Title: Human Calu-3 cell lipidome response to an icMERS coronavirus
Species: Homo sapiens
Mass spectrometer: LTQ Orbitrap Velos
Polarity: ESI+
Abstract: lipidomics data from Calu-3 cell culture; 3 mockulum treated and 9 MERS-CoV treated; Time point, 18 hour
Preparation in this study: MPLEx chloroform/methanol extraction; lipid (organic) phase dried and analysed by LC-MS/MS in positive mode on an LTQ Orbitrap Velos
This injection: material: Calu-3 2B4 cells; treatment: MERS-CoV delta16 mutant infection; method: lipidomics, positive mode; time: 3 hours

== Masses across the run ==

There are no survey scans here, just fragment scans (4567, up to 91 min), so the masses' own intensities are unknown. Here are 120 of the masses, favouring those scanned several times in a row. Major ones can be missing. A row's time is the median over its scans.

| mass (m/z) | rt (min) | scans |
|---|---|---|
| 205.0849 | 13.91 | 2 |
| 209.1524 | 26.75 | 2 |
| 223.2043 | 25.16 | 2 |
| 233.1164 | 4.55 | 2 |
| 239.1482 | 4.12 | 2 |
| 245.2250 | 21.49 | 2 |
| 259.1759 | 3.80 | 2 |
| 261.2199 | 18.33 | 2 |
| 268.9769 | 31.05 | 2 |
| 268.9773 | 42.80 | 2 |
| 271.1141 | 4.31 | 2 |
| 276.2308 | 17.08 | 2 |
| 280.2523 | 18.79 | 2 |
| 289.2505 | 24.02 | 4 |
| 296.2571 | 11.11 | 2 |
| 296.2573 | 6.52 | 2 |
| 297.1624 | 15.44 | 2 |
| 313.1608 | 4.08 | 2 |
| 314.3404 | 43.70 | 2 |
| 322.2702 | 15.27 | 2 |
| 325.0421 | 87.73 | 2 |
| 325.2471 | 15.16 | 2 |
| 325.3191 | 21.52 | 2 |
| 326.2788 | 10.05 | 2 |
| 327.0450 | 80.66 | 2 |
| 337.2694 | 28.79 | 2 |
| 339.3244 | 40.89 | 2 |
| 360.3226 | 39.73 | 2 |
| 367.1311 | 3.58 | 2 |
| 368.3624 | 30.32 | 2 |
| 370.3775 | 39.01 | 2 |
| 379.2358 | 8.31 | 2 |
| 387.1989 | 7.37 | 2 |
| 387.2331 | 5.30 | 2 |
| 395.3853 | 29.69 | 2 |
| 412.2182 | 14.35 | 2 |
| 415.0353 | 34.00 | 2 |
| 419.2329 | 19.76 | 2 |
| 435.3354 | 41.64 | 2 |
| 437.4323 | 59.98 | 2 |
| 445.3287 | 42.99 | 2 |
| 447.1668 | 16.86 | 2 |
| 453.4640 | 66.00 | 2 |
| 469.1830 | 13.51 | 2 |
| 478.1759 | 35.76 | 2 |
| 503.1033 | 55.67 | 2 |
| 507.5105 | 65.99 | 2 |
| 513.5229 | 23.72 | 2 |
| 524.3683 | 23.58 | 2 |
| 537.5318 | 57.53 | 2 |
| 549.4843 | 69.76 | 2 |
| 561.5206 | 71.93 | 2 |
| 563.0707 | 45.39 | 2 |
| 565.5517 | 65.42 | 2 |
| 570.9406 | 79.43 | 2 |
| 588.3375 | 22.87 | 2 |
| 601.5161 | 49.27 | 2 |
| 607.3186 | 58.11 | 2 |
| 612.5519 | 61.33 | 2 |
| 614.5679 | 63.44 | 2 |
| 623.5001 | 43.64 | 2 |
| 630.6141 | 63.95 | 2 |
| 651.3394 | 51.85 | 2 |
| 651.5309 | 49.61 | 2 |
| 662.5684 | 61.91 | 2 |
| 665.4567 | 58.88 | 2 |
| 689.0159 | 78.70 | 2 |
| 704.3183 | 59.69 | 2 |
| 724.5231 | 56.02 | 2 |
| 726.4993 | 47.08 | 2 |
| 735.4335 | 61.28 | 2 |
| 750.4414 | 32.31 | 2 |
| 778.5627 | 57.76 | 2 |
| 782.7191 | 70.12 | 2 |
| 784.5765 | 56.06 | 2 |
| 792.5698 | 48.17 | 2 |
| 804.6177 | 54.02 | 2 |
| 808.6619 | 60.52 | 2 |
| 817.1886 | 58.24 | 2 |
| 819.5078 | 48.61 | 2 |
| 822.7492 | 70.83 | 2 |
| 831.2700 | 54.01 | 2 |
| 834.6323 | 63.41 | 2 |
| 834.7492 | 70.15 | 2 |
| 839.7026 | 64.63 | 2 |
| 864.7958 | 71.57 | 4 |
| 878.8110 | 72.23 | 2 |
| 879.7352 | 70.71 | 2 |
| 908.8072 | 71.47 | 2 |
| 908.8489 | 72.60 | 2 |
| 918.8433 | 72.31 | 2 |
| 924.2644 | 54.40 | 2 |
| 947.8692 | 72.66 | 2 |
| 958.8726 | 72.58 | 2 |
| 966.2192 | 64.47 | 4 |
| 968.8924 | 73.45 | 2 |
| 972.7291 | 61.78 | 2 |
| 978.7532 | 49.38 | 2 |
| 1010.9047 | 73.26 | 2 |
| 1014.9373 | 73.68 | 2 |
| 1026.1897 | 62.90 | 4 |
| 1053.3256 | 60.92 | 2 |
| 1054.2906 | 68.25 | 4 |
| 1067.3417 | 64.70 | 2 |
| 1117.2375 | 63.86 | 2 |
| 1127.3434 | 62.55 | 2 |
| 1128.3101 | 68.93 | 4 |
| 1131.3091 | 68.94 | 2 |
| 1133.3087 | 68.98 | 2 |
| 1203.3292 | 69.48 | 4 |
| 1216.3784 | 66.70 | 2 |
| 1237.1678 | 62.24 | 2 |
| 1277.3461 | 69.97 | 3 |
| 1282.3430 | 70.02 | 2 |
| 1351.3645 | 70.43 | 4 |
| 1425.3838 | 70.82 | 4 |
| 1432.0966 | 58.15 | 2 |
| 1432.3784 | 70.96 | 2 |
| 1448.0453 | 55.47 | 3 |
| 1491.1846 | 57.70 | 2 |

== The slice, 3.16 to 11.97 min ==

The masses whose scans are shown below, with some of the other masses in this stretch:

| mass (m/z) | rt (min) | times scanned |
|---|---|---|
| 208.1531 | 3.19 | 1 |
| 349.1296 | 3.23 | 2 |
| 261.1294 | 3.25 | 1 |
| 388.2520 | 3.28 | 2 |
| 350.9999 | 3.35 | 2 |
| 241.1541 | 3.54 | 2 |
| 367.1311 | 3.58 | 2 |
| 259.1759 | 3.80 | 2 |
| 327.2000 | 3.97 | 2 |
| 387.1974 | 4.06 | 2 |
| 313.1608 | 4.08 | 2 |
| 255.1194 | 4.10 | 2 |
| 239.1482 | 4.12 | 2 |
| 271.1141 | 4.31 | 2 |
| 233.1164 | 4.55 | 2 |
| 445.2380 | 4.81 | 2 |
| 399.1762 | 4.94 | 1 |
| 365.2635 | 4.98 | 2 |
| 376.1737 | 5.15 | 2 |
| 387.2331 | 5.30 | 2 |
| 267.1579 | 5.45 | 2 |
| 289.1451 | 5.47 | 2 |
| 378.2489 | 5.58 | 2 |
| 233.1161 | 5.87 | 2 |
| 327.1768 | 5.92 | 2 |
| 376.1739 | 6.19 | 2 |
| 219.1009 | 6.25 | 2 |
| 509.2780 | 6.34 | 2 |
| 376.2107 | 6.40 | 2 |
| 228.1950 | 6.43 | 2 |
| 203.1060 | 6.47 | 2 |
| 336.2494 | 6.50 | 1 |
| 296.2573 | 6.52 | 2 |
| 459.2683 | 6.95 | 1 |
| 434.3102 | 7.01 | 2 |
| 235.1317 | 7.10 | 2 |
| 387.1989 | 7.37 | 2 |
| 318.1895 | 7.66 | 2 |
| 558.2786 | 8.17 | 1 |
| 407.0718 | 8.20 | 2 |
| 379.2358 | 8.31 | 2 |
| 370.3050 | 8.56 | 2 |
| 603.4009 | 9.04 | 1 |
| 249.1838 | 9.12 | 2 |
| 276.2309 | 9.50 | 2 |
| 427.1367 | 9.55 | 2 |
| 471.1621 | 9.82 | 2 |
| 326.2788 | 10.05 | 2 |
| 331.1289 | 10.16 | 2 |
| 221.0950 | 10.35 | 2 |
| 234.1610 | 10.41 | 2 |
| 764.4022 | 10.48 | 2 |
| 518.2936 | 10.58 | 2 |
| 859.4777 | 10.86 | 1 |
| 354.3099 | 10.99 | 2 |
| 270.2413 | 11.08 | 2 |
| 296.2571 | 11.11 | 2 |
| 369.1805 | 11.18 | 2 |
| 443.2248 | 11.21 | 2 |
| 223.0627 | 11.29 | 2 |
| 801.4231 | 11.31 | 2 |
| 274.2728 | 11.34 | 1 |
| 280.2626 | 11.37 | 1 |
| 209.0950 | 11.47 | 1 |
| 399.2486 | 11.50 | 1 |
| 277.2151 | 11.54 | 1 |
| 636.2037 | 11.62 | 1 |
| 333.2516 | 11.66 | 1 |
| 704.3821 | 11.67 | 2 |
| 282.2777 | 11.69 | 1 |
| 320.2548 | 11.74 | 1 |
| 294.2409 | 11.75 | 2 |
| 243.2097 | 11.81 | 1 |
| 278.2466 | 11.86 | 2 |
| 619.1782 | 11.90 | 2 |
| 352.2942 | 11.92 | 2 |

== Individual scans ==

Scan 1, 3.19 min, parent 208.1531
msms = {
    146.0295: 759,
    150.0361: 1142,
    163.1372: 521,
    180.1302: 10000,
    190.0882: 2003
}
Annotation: Best ion formula, uncertain: C9H22NO4+. A better scan would help confirm this. Some main peaks are unassigned, so the spectrum may be mixed.

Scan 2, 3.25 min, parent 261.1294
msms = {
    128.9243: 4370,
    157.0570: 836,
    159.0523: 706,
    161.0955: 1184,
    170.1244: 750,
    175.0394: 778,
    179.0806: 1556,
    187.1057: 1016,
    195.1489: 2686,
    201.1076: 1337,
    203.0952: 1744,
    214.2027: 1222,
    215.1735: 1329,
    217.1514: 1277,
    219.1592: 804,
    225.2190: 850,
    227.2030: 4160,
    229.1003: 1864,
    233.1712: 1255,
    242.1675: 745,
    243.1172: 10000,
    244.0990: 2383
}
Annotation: Best ion formula, uncertain: C10H22NaO6+. Another ion of the same compound would help confirm this. Some main peaks are unassigned, so the spectrum may be mixed.

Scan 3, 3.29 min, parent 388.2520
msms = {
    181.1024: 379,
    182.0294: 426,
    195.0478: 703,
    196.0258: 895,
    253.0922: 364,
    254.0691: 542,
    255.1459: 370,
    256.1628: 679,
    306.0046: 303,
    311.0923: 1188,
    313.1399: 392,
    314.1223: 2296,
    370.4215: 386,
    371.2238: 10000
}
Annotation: Composition C16H38NO9+; not identified further. A better scan would help confirm this.

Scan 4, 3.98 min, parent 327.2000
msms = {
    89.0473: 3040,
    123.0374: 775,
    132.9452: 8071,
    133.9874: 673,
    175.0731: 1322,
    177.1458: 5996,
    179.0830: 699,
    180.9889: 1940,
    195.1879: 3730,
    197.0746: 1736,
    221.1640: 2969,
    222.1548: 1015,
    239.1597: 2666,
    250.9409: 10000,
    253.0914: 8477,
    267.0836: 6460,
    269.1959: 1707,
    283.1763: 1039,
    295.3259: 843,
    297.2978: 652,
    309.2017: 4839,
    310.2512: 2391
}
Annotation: Best ion formula, uncertain: C14H31O8+. A better scan would help confirm this. Some main peaks are unassigned, so the spectrum may be mixed.

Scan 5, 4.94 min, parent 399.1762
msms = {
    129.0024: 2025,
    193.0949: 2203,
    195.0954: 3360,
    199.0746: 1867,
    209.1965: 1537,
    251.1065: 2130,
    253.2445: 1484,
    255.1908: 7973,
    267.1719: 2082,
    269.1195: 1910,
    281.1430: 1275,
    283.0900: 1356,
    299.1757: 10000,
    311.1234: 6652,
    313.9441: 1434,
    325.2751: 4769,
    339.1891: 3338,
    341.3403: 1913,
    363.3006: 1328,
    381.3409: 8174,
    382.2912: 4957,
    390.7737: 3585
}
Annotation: Best ion formula, uncertain: C21H28NaO6+.

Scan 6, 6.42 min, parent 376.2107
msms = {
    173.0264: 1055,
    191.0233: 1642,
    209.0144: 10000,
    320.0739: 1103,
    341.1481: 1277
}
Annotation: Composition C21H30NO5+; not identified further. A better scan would help confirm this. Some main peaks are unassigned, so the spectrum may be mixed.

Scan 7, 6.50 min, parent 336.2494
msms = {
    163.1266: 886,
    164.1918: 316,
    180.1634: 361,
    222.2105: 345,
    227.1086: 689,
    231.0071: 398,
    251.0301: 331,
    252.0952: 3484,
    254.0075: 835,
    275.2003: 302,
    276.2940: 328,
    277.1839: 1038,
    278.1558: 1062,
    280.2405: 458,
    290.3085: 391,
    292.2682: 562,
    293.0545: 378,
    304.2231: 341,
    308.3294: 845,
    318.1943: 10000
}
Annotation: Best ion formula, uncertain: C18H35NNaO3+.

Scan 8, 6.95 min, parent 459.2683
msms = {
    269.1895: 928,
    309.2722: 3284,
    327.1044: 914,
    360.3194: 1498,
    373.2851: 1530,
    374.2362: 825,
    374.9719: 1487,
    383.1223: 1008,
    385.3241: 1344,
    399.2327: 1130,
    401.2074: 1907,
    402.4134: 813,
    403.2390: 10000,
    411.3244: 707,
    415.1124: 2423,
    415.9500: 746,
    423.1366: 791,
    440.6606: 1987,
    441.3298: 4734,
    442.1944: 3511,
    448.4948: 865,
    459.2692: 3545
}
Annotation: Best ion formula, uncertain: C22H39N2O8+. Another ion of the same compound would help confirm this. Some main peaks are unassigned, so the spectrum may be mixed.

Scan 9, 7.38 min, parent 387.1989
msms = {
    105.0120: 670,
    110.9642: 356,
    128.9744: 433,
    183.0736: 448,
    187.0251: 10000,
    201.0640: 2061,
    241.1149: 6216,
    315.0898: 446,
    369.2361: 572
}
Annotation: Composition C19H31O8+; not identified further. A better scan would help confirm this.

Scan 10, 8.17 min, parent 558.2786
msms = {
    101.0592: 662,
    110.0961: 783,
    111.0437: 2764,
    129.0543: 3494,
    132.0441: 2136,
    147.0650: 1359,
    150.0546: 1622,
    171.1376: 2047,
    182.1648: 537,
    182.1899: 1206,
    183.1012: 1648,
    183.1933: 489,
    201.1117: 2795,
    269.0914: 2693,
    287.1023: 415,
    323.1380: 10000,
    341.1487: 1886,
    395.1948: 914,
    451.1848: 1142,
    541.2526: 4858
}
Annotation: Likely formula C29H36N2O8 ([M+NH4]+, ion C29H40N3O8+).
Annotated peaks:
  541.2526 C29H37N2O8+
  395.1948 C23H27N2O4+
  341.1487 C19H21N2O4+
  323.1380 C19H19N2O3+
  287.1023 C15H15N2O4+
  269.0914 C15H13N2O3+
  201.1117 C10H17O4+
  183.1012 C10H15O3+
  182.1899 C12H24N+
  182.1648 C10H20N3+
  171.1376 C10H19O2+
  150.0546 C8H8NO2+
  147.0650 C6H11O4+
  132.0441 C8H6NO+
  129.0543 C6H9O3+
  111.0437 C6H7O2+
  110.0961 C7H12N+
  101.0592 C5H9O2+

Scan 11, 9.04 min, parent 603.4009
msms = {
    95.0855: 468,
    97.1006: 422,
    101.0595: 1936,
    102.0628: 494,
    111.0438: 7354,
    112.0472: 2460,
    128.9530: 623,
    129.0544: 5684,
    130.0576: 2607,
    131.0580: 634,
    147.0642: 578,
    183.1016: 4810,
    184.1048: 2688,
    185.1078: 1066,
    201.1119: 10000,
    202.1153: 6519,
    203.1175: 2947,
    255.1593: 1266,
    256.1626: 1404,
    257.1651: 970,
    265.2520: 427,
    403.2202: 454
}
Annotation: Fragments with one fitting formula: 129.0544 C6H9O3+, 111.0438 C6H7O2+, 101.0595 C5H9O2+.

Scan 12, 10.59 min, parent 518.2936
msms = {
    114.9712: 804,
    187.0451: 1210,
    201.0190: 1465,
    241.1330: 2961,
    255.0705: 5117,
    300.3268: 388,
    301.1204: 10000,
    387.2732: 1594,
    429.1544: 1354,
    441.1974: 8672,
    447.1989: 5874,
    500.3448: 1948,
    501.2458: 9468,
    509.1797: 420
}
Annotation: Best ion formula, uncertain: C25H44NO10+. A better scan would help confirm this. Some main peaks are unassigned, so the spectrum may be mixed.

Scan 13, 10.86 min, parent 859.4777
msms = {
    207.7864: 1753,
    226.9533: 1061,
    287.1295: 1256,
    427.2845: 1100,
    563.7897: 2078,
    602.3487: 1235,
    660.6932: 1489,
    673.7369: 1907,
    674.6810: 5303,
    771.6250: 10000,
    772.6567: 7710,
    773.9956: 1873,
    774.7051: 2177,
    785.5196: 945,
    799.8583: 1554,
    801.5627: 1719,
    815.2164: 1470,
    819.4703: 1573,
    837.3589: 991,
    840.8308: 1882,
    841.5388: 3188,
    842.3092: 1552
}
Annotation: Best ion formula, uncertain: C42H71N2O16+. Another ion of the same compound would help confirm this. Some main peaks are unassigned, so the spectrum may be mixed.

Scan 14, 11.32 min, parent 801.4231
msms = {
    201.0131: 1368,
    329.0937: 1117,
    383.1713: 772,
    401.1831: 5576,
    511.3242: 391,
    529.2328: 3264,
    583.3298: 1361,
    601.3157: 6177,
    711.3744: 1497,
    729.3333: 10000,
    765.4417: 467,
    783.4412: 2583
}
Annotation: Best ion formula, uncertain: C40H65O16+. A better scan would help confirm this.

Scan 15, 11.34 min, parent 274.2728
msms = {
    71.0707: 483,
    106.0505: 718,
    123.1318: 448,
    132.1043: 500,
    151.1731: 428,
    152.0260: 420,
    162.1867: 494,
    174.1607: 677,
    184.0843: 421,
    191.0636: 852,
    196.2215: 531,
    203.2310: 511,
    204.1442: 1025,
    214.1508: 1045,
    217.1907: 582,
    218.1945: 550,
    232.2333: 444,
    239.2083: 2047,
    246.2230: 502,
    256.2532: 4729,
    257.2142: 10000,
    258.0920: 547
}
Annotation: Best ion formula, uncertain: C16H36NO2+. Some main peaks are unassigned, so the spectrum may be mixed.

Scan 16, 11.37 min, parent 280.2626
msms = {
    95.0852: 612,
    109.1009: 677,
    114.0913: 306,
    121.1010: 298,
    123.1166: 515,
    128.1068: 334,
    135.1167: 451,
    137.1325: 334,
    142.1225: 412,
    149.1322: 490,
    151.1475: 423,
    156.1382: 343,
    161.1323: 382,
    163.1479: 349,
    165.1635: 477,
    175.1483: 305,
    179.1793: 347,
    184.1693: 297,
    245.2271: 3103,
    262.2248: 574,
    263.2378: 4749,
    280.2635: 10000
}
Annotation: Composition C18H34NO+; not identified further.

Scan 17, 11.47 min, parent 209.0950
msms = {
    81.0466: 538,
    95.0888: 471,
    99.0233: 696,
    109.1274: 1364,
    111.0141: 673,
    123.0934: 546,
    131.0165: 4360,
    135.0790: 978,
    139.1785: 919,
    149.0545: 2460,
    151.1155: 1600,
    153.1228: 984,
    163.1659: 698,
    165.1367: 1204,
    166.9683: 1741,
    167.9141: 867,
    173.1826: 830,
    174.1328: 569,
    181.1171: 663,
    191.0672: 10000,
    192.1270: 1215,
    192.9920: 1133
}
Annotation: Best ion formula, uncertain: C15H13O+. A better scan would help confirm this. Some main peaks are unassigned, so the spectrum may be mixed.

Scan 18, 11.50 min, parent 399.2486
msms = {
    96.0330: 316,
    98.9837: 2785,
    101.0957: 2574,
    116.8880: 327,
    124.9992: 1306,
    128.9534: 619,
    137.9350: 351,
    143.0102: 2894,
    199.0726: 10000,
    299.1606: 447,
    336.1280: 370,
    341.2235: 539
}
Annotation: [M+H]+ of C18H39O7P, probably Tri(butoxyethyl)phosphate, CCCCOCCOP(=O)(OCCOCCCC)OCCOCCCC. Likely class: Organic phosphoric acids and derivatives.
Annotated peaks:
  299.1606 C12H28O6P+ (piece *OP(=O)(OCCOCCCC)OCCOCCCC)
  199.0726 C6H16O5P+
  143.0102 C2H8O5P+
  124.9992 C2H6O4P+
  101.0957 C6H13O+ (piece *CCOCCCC)
  98.9837 H4O4P+
Ranked candidates for C18H39O7P [M+H]+:
  0.88 Tri(butoxyethyl)phosphate, CCCCOCCOP(=O)(OCCOCCCC)OCCOCCCC
  0.12 none of these

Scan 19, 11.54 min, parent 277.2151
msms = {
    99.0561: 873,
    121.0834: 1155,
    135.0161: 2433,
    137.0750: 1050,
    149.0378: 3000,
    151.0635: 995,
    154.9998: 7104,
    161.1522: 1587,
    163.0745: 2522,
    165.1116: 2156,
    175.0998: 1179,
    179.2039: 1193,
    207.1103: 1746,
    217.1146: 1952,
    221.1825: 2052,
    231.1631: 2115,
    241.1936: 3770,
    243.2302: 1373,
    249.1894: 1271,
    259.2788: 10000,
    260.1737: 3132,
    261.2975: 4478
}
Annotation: Composition C18H29O2+; not identified further. A better scan would help confirm this. Some main peaks are unassigned, so the spectrum may be mixed.

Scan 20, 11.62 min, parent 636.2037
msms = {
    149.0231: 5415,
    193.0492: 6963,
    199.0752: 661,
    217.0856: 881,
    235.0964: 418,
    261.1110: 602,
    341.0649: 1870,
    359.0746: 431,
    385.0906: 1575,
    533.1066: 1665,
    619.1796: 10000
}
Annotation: Likely formula C33H30O12 ([M+NH4]+, ion C33H34NO12+).
Annotated peaks:
  619.1796 C33H31O12+
  533.1066 C28H21O11+
  385.0906 C20H17O8+
  359.0746 C18H15O8+
  341.0649 C18H13O7+
  261.1110 C15H17O4+
  235.0964 C13H15O4+
  217.0856 C13H13O3+
  199.0752 C13H11O2+
  193.0492 C10H9O4+
  149.0231 C8H5O3+

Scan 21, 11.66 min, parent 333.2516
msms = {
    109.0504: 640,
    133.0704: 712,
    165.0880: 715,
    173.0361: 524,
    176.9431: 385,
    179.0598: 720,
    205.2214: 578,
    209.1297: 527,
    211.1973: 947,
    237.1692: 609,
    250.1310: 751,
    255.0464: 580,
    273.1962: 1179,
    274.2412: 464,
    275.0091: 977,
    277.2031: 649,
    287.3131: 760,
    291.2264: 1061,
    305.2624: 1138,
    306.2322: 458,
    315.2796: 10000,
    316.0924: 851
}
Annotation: Best ion formula, uncertain: C20H33N2O2+. A better scan would help confirm this. Some main peaks are unassigned, so the spectrum may be mixed.

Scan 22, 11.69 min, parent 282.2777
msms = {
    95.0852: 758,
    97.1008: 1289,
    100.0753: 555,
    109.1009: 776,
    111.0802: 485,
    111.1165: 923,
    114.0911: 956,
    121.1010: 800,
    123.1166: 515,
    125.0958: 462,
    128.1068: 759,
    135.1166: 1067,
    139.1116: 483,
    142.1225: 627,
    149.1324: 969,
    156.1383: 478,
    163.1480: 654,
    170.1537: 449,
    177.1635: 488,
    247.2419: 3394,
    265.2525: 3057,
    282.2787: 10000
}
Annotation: Tentatively the lipid FA 18:1 amide (C18H35NO, [M+H]+).
Annotated peaks:
  282.2787 C18H36NO+ (precursor)
  265.2525 C18H33O+
  247.2419 C18H31+
  170.1537 C10H20NO+
  156.1383 C9H18NO+
  149.1324 C11H17+
  142.1225 C8H16NO+
  139.1116 C9H15O+
  135.1166 C10H15+
  128.1068 C7H14NO+
  125.0958 C8H13O+
  123.1166 C9H15+
  121.1010 C9H13+
  114.0911 C6H12NO+
  111.1165 C8H15+
  111.0802 C7H11O+
  109.1009 C8H13+
  100.0753 C5H10NO+
  97.1008 C7H13+
  95.0852 C7H11+

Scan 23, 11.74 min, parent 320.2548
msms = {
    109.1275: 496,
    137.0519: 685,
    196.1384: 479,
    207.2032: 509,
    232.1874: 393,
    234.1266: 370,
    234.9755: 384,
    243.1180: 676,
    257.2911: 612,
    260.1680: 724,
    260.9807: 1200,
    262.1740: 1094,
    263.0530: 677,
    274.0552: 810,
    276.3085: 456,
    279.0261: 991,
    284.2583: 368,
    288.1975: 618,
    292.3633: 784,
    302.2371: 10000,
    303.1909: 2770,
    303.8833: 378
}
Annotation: Best ion formula, uncertain: C18H35NNaO2+. Another ion of the same compound would help confirm this.

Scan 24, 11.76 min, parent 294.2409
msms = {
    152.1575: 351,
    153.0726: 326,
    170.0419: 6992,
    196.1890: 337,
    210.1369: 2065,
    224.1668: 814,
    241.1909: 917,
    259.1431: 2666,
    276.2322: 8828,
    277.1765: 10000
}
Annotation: Likely formula C18H31NO2 ([M+H]+, ion C18H32NO2+). Some main peaks are unassigned, so the spectrum may be mixed.

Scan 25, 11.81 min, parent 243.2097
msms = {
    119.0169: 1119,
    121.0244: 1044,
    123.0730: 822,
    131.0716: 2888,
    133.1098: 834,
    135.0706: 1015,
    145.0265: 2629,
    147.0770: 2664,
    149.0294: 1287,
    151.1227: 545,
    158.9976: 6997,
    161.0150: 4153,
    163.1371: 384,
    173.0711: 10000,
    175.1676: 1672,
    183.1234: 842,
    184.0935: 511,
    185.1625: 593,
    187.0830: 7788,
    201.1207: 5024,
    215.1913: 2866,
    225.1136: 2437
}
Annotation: Composition C18H27+; not identified further. A better scan would help confirm this. Some main peaks are unassigned, so the spectrum may be mixed.

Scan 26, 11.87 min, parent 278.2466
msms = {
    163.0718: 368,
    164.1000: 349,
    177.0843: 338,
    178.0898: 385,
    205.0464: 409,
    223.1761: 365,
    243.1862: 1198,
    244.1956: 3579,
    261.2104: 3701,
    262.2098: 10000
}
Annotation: Composition C18H32NO+; not identified further. A better scan would help confirm this. Some main peaks are unassigned, so the spectrum may be mixed.

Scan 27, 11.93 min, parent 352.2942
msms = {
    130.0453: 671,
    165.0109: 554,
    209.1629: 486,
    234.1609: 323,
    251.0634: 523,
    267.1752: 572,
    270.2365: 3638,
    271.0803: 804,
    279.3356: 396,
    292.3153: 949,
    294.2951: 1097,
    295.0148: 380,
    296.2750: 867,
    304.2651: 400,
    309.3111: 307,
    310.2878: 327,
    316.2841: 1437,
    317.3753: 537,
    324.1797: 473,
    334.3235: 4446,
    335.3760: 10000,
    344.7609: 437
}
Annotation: Best ion formula, uncertain: C20H38N3O2+. A better scan would help confirm this. Some main peaks are unassigned, so the spectrum may be mixed.

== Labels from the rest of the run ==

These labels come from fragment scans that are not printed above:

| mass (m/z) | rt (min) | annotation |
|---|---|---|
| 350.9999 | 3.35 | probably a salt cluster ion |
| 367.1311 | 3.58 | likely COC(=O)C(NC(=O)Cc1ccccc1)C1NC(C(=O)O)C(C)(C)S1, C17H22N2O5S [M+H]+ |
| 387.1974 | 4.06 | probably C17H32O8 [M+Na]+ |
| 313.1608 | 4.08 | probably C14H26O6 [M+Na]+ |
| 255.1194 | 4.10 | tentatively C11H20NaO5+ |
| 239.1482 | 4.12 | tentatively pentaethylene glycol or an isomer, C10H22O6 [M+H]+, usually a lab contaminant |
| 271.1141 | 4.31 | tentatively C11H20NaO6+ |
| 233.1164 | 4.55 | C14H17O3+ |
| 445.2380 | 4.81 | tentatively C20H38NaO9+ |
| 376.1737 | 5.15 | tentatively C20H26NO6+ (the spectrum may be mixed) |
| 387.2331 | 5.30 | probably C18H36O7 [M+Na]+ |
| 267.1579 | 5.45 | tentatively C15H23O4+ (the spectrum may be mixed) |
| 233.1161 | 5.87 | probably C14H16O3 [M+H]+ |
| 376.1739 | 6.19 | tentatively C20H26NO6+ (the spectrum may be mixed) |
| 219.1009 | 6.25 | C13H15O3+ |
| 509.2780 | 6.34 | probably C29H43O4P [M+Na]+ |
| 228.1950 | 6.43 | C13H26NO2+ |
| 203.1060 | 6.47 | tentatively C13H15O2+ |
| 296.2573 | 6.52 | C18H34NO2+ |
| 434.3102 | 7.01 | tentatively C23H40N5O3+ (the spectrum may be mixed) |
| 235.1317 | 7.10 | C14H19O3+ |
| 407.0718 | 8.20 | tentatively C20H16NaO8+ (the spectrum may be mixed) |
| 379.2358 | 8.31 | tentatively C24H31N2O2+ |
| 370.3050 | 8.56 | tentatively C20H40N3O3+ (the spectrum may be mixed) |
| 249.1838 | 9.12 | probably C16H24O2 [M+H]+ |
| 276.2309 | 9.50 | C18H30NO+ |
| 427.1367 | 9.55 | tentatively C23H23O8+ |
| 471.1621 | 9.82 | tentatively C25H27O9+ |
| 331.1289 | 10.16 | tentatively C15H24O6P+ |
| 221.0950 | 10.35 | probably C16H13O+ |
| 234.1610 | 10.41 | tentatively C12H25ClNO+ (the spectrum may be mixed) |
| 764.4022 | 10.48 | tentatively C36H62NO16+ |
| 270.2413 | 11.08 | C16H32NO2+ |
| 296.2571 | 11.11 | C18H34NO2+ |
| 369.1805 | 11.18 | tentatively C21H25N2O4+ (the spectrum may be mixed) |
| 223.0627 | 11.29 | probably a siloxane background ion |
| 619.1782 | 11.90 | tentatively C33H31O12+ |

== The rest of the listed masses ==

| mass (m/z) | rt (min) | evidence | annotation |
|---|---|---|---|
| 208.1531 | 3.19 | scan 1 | tentatively C9H22NO4+ (the spectrum may be mixed) |
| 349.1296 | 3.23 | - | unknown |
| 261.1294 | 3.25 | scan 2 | tentatively C10H22NaO6+ (the spectrum may be mixed) |
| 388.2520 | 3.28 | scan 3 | probably C16H38NO9+ |
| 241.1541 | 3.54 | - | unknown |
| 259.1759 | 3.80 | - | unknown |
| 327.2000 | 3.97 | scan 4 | tentatively C14H31O8+ (the spectrum may be mixed) |
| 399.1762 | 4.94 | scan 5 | tentatively C21H28NaO6+ |
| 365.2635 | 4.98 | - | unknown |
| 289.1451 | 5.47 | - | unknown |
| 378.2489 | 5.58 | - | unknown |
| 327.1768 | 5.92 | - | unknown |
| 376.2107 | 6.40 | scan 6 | probably C21H30NO5+ (the spectrum may be mixed) |
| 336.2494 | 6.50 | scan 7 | tentatively C18H35NNaO3+ |
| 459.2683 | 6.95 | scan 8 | tentatively C22H39N2O8+ (the spectrum may be mixed) |
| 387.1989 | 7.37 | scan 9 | probably C19H31O8+ |
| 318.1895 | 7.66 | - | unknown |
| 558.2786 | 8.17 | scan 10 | probably C29H36N2O8 [M+NH4]+ |
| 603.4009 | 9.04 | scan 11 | unknown |
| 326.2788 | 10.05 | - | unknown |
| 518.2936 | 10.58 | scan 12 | tentatively C25H44NO10+ (the spectrum may be mixed) |
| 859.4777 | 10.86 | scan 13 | tentatively C42H71N2O16+ (the spectrum may be mixed) |
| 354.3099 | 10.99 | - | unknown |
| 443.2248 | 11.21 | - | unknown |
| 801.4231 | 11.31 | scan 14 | tentatively C40H65O16+ |
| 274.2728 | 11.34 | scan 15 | tentatively C16H36NO2+ (the spectrum may be mixed) |
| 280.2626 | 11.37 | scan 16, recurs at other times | probably C18H34NO+ (perhaps background, or a peak's tail) |
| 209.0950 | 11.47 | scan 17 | tentatively C15H13O+ (the spectrum may be mixed) |
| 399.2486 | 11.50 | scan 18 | likely Tri(butoxyethyl)phosphate, C18H39O7P [M+H]+, usually a lab contaminant |
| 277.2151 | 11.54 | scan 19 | probably C18H29O2+ (the spectrum may be mixed) |
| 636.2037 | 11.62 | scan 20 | probably C33H30O12 [M+NH4]+ |
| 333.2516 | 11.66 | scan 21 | tentatively C20H33N2O2+ (the spectrum may be mixed) |
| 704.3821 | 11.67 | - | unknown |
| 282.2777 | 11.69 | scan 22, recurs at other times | tentatively FA 18:1 amide, C18H35NO [M+H]+, usually a lab contaminant (perhaps background, or a peak's tail) |
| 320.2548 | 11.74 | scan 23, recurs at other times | tentatively C18H35NNaO2+ (perhaps background, or a peak's tail) |
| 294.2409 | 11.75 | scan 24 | probably C18H31NO2 [M+H]+ (the spectrum may be mixed) |
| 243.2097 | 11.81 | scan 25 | probably C18H27+ (the spectrum may be mixed) |
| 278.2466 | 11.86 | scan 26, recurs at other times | probably C18H32NO+ (the spectrum may be mixed) (perhaps background, or a peak's tail) |
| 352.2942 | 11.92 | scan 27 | tentatively C20H38N3O2+ (the spectrum may be mixed) |